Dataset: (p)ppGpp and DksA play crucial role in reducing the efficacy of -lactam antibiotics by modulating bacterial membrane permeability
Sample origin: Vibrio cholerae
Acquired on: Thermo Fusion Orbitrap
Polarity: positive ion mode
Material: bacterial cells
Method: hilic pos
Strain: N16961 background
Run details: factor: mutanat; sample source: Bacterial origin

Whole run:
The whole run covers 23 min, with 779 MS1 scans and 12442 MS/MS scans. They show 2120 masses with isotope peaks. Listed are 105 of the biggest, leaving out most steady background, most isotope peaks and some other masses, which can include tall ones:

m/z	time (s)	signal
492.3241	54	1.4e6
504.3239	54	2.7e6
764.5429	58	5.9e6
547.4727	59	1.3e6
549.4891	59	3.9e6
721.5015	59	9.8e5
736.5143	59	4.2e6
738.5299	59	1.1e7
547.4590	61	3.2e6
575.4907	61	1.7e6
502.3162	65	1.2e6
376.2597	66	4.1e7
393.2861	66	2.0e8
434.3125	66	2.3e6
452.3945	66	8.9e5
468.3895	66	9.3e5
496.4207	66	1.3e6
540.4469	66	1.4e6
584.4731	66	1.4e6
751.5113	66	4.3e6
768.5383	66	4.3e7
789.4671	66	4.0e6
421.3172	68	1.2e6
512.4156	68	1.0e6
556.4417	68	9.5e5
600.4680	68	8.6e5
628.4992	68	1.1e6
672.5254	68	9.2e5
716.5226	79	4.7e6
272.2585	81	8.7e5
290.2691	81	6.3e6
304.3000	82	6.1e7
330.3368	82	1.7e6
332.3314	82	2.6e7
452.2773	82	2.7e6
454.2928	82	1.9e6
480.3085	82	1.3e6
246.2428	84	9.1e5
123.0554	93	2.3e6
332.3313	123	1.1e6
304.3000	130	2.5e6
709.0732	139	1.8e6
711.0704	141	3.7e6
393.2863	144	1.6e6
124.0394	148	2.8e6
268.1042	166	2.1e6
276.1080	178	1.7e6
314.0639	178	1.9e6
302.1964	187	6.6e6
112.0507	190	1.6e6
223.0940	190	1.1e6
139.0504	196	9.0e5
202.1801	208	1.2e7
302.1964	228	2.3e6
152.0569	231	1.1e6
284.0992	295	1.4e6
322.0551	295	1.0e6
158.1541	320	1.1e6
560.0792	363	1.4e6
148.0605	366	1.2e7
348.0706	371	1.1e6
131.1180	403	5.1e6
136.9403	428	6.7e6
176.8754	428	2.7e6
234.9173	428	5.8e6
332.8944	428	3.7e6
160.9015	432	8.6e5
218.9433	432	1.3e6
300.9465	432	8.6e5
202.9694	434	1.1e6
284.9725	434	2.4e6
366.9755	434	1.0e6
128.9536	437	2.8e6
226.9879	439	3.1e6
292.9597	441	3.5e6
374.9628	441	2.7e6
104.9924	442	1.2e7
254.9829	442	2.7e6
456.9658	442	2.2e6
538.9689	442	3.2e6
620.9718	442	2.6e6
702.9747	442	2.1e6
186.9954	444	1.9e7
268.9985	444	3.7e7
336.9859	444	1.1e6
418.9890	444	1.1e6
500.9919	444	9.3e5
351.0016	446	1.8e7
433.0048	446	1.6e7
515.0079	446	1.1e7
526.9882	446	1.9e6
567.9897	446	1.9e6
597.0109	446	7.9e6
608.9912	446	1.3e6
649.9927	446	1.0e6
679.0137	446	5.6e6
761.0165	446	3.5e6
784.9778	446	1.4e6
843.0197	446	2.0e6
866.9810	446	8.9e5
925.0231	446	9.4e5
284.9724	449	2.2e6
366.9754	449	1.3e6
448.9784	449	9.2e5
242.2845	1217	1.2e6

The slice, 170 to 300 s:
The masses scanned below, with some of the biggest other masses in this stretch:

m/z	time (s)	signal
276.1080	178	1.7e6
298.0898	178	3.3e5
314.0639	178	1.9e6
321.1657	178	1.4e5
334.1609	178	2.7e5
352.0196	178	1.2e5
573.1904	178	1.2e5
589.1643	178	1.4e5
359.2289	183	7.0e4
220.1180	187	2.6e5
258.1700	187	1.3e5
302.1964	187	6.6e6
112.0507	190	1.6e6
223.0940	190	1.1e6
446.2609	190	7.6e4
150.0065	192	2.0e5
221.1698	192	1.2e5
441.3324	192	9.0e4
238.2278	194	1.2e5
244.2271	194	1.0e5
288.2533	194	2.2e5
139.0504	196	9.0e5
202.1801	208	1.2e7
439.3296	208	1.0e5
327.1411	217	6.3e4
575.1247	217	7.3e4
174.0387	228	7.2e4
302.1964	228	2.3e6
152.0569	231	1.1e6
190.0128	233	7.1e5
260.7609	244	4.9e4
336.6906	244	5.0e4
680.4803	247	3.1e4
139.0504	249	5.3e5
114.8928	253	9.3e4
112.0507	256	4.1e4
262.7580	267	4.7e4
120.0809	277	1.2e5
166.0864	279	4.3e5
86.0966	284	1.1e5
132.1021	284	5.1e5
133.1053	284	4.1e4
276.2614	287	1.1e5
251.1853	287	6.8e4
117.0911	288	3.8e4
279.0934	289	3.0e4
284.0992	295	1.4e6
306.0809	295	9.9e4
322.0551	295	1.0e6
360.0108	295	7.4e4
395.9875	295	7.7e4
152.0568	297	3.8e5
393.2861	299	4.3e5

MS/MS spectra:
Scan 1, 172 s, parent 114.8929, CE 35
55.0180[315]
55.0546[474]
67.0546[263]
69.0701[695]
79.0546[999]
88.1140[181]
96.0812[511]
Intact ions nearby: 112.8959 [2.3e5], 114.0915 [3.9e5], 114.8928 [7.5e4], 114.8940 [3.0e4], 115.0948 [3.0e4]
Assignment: No annotation.

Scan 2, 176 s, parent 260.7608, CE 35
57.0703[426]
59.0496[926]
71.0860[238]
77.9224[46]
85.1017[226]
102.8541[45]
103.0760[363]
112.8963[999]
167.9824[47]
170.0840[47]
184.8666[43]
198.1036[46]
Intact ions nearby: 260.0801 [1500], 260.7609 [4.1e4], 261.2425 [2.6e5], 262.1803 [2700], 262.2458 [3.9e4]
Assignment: No annotation. The spectrum may be mixed.

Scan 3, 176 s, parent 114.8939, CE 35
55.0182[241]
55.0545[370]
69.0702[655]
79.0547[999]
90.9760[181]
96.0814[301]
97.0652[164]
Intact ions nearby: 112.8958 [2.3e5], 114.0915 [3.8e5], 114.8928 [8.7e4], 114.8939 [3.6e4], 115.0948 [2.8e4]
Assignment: No annotation.

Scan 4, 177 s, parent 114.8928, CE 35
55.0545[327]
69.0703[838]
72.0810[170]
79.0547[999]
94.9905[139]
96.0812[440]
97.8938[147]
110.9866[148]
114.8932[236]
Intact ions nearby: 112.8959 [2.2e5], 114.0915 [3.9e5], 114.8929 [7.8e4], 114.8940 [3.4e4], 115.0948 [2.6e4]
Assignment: No annotation.

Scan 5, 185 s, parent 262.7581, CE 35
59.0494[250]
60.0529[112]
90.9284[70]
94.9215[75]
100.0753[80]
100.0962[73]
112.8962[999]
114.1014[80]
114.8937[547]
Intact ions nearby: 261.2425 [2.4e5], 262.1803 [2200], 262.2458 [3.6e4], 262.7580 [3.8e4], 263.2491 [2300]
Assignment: Likely inorganic or metal-containing ion. A better scan would help confirm this. The spectrum may be mixed.

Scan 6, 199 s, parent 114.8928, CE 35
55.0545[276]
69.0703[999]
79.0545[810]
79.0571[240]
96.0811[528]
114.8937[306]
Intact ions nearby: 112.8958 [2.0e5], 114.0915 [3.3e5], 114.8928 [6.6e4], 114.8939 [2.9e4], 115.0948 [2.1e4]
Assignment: No confident match or formula.

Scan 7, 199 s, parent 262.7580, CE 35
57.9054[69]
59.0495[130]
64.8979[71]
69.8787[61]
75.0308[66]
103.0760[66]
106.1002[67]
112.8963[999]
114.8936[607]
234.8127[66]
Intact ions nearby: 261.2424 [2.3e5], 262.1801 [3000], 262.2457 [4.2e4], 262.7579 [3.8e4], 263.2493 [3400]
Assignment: No annotation. The spectrum may be mixed.

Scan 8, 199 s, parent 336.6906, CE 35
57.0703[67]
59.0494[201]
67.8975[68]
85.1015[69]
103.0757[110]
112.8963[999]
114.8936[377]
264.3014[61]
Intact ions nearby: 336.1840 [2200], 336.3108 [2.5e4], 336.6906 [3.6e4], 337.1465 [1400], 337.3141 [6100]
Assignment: Likely inorganic or metal-containing ion.

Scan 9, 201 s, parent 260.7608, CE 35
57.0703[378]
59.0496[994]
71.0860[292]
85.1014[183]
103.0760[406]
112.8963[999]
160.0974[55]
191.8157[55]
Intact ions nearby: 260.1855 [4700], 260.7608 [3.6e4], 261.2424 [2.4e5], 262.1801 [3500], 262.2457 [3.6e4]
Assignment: No annotation. The spectrum may be mixed.

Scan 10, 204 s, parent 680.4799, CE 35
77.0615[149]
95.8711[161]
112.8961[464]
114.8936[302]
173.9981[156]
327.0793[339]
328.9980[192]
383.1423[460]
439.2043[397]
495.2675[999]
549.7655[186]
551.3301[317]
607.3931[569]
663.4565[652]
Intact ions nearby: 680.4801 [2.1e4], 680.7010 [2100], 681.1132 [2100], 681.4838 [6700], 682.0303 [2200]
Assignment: Likely formula C42H63O4P ([M+NH4]+, ion C42H67NO4P+).
Peak assignments: 327.0793 = C18H16O4P+; 383.1423 = C22H24O4P+; 439.2043 = C26H32O4P+; 495.2675 = C30H40O4P+ loss of C12H27N; 551.3301 = C34H48O4P+ loss of C8H19N; 607.3931 = C38H56O4P+ loss of C4H11N; 663.4565 = C42H64O4P+ loss of NH3

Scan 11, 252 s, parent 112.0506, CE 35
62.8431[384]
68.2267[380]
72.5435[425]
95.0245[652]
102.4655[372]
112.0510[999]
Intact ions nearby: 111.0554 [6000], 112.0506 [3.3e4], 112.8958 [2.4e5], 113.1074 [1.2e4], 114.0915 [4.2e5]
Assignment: Composition C4H6N3O+; not identified further. A better scan would help confirm this.

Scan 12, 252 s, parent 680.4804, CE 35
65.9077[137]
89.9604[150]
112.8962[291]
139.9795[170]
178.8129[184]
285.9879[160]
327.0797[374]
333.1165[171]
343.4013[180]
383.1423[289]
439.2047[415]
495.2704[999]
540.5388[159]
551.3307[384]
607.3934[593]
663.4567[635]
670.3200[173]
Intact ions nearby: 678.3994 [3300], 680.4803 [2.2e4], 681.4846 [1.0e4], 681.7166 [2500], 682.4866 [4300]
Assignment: Likely formula C42H63O4P ([M+NH4]+, ion C42H67NO4P+).

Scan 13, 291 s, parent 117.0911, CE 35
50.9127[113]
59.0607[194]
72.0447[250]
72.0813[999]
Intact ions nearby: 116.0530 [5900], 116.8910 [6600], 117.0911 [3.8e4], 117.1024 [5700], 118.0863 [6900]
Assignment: Ion formula probably C6H13O2+. Possibly formed in the source. Some main peaks are unassigned, so the spectrum may be mixed.

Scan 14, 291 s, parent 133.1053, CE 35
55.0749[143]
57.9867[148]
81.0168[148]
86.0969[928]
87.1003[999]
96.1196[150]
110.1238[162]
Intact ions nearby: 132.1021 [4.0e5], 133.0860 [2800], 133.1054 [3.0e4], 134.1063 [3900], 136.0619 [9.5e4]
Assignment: Composition C6H14NO2+; not identified further. The selected precursor is its M+1 isotope peak.

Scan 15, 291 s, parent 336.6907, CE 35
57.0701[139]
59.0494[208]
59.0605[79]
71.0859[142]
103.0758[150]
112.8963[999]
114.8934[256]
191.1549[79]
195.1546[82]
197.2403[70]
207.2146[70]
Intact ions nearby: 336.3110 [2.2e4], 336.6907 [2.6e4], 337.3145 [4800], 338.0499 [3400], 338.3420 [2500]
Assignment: Likely inorganic or metal-containing ion. The spectrum may be mixed.

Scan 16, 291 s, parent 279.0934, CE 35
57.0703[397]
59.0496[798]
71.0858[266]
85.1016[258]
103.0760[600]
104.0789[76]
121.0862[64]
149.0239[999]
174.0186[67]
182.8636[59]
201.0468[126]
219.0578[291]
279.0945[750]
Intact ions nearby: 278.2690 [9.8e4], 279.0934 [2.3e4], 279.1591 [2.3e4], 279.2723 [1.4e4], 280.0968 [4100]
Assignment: Ion formula probably C18H16OP+. The spectrum may be mixed.

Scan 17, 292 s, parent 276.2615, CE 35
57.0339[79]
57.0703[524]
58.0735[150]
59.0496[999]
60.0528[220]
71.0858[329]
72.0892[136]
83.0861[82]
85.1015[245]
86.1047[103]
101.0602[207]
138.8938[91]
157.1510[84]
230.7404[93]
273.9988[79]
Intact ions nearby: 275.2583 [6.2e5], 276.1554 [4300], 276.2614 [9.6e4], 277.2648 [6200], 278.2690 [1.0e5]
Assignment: Likely formula C16H34O3 ([M+H]+, ion C16H35O3+). The selected precursor is its M+1 isotope peak.

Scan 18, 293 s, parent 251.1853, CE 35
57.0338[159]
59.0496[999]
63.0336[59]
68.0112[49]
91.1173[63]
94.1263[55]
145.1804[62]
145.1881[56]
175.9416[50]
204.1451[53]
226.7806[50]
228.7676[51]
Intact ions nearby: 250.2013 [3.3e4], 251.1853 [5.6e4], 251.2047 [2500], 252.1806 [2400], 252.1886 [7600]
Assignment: Likely formula C12H26O5 ([M+H]+, ion C12H27O5+). Class: Organooxygen compounds. A better scan would help confirm this.
Peak assignments: 57.0338 = C3H5O+; 59.0496 = C3H7O+ loss of C9H20O4
Possible structures for C12H26O5 [M+H]+ (probability): 0.47 Tetrapropylene glycol, CC(O)COC(C)COC(C)COC(C)CO; 0.05 CC(O)COC(C)COCC(C)OCC(C)O; 0.04 1-[2-[2-(2-hydroxypropoxy)propoxy]propoxy]propan-2-ol, CC(O)COCC(C)OCC(C)OCC(C)O; 0.04 CC(O)COCC(C)OC(C)COCC(C)O; 0.04 3-[3-[3-(3-hydroxypropoxy)propoxy]propoxy]propan-1-ol, OCCCOCCCOCCCOCCCO; 0.36 not listed

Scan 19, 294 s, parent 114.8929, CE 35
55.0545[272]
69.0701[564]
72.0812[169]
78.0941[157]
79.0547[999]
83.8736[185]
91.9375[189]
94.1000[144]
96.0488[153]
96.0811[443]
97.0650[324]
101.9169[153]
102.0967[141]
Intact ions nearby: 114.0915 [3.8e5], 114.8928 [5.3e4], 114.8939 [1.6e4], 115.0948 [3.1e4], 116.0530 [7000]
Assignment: No confident match or formula. The spectrum may be mixed.

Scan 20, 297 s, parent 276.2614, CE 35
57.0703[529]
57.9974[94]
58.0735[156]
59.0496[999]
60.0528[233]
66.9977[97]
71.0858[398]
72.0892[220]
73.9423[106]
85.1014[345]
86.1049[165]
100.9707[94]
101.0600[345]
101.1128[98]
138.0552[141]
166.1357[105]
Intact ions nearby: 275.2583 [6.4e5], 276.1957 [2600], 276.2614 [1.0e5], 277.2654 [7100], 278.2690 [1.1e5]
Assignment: Likely formula C16H34O3 ([M+H]+, ion C16H35O3+). The selected precursor is its M+1 isotope peak.

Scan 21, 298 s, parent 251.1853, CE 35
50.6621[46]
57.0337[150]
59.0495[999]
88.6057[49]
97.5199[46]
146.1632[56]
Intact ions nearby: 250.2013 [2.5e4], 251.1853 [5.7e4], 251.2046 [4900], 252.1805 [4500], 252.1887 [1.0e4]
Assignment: Composition C12H27O5+; not identified further.
Peak assignments: 57.0337 = C3H5O+; 59.0495 = C3H7O+ loss of C9H20O4
Possible structures for C12H26O5 [M+H]+ (probability): 0.40 Tetrapropylene glycol, CC(O)COC(C)COC(C)COC(C)CO; 0.20 CC(O)COC(C)COCC(C)OCC(C)O; 0.07 CCC(O)OC(C)COCC(C)OC(O)CC; 0.33 not listed

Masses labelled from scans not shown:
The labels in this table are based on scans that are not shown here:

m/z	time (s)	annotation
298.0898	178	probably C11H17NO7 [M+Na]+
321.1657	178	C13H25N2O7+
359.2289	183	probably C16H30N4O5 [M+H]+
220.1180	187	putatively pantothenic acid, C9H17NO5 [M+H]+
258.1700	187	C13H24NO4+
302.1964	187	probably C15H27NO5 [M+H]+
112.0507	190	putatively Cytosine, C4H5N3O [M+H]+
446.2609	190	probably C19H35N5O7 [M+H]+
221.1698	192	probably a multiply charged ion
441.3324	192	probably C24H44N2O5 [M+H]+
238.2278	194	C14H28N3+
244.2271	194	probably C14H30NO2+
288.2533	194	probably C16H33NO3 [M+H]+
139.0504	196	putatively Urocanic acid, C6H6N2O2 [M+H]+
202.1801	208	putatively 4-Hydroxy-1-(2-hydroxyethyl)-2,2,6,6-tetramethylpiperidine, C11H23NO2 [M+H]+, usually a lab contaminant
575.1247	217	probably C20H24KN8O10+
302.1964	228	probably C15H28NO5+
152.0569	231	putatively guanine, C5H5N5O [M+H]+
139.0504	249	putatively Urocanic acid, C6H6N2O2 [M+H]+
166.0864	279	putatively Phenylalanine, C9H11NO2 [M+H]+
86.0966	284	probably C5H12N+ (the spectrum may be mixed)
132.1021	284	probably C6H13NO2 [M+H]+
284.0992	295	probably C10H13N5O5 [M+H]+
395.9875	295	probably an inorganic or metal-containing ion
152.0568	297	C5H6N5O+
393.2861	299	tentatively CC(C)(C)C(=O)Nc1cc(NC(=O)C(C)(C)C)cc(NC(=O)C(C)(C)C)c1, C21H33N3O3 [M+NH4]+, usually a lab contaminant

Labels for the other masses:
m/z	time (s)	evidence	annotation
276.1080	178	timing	probably [M+H]+ of the molecule that gives 298.0898 (C11H17NO7)
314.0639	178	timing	probably [M+K]+ of the molecule that gives 298.0898 (C11H17NO7)
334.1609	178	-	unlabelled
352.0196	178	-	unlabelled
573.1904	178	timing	probably [2M+Na]+ of the molecule that gives 298.0898 (C11H17NO7)
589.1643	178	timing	probably [2M+K]+ of the molecule that gives 298.0898 (C11H17NO7)
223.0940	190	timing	probably [2M+H]+ of the molecule that gives 112.0507 (putatively Cytosine)
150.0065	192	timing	probably [M+K]+ of the molecule that gives 112.0507 (putatively Cytosine)
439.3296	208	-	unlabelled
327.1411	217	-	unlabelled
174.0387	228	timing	probably [M+Na]+ of the molecule that gives 152.0569 (putatively guanine)
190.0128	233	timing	probably [M+K]+ of the molecule that gives 152.0569 (putatively guanine)
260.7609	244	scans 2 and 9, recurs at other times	unlabelled (perhaps background, or a peak's tail)
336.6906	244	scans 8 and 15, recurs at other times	probably an inorganic or metal-containing ion (perhaps background, or a peak's tail)
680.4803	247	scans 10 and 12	probably C42H63O4P [M+NH4]+
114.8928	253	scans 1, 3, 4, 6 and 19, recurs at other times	unlabelled (perhaps background, or a peak's tail)
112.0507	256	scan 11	probably C4H6N3O+
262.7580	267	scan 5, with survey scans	probably an isotope peak of 260.7609
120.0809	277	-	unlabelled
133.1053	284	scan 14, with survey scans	probably an isotope peak of 132.1021
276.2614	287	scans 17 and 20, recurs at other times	perhaps an isotope peak of C16H35O3+ (perhaps background, or a peak's tail)
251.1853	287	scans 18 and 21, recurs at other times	probably C12H26O5 [M+H]+ (perhaps background, or a peak's tail)
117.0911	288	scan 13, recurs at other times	tentatively C6H13O2+ (the spectrum may be mixed) (perhaps background, or a peak's tail)
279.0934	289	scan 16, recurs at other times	tentatively C18H16OP+ (the spectrum may be mixed) (perhaps background, or a peak's tail)
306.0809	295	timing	probably [M+Na]+ of the molecule that gives 284.0992 (C10H13N5O5)
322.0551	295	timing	probably [M+K]+ of the molecule that gives 284.0992 (C10H13N5O5)
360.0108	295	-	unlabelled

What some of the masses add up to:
- At 178 s, 5 masses probably come from one molecule, C11H17NO7: 298.0898 [M+Na]+, 276.1080 [M+H]+, 314.0639 [M+K]+, 573.1904 [2M+Na]+ and 589.1643 [2M+K]+.
- At 190 s, 3 masses probably come from one molecule, putatively Cytosine (C4H5N3O): 112.0507 [M+H]+, 150.0065 [M+K]+ and 223.0940 [2M+H]+.
- At 231 s, 3 masses probably come from one molecule, putatively guanine (C5H5N5O): 152.0569 [M+H]+, 174.0387 [M+Na]+ and 190.0128 [M+K]+.
- At 295 s, 3 masses probably come from one molecule, C10H13N5O5: 284.0992 [M+H]+, 306.0809 [M+Na]+ and 322.0551 [M+K]+.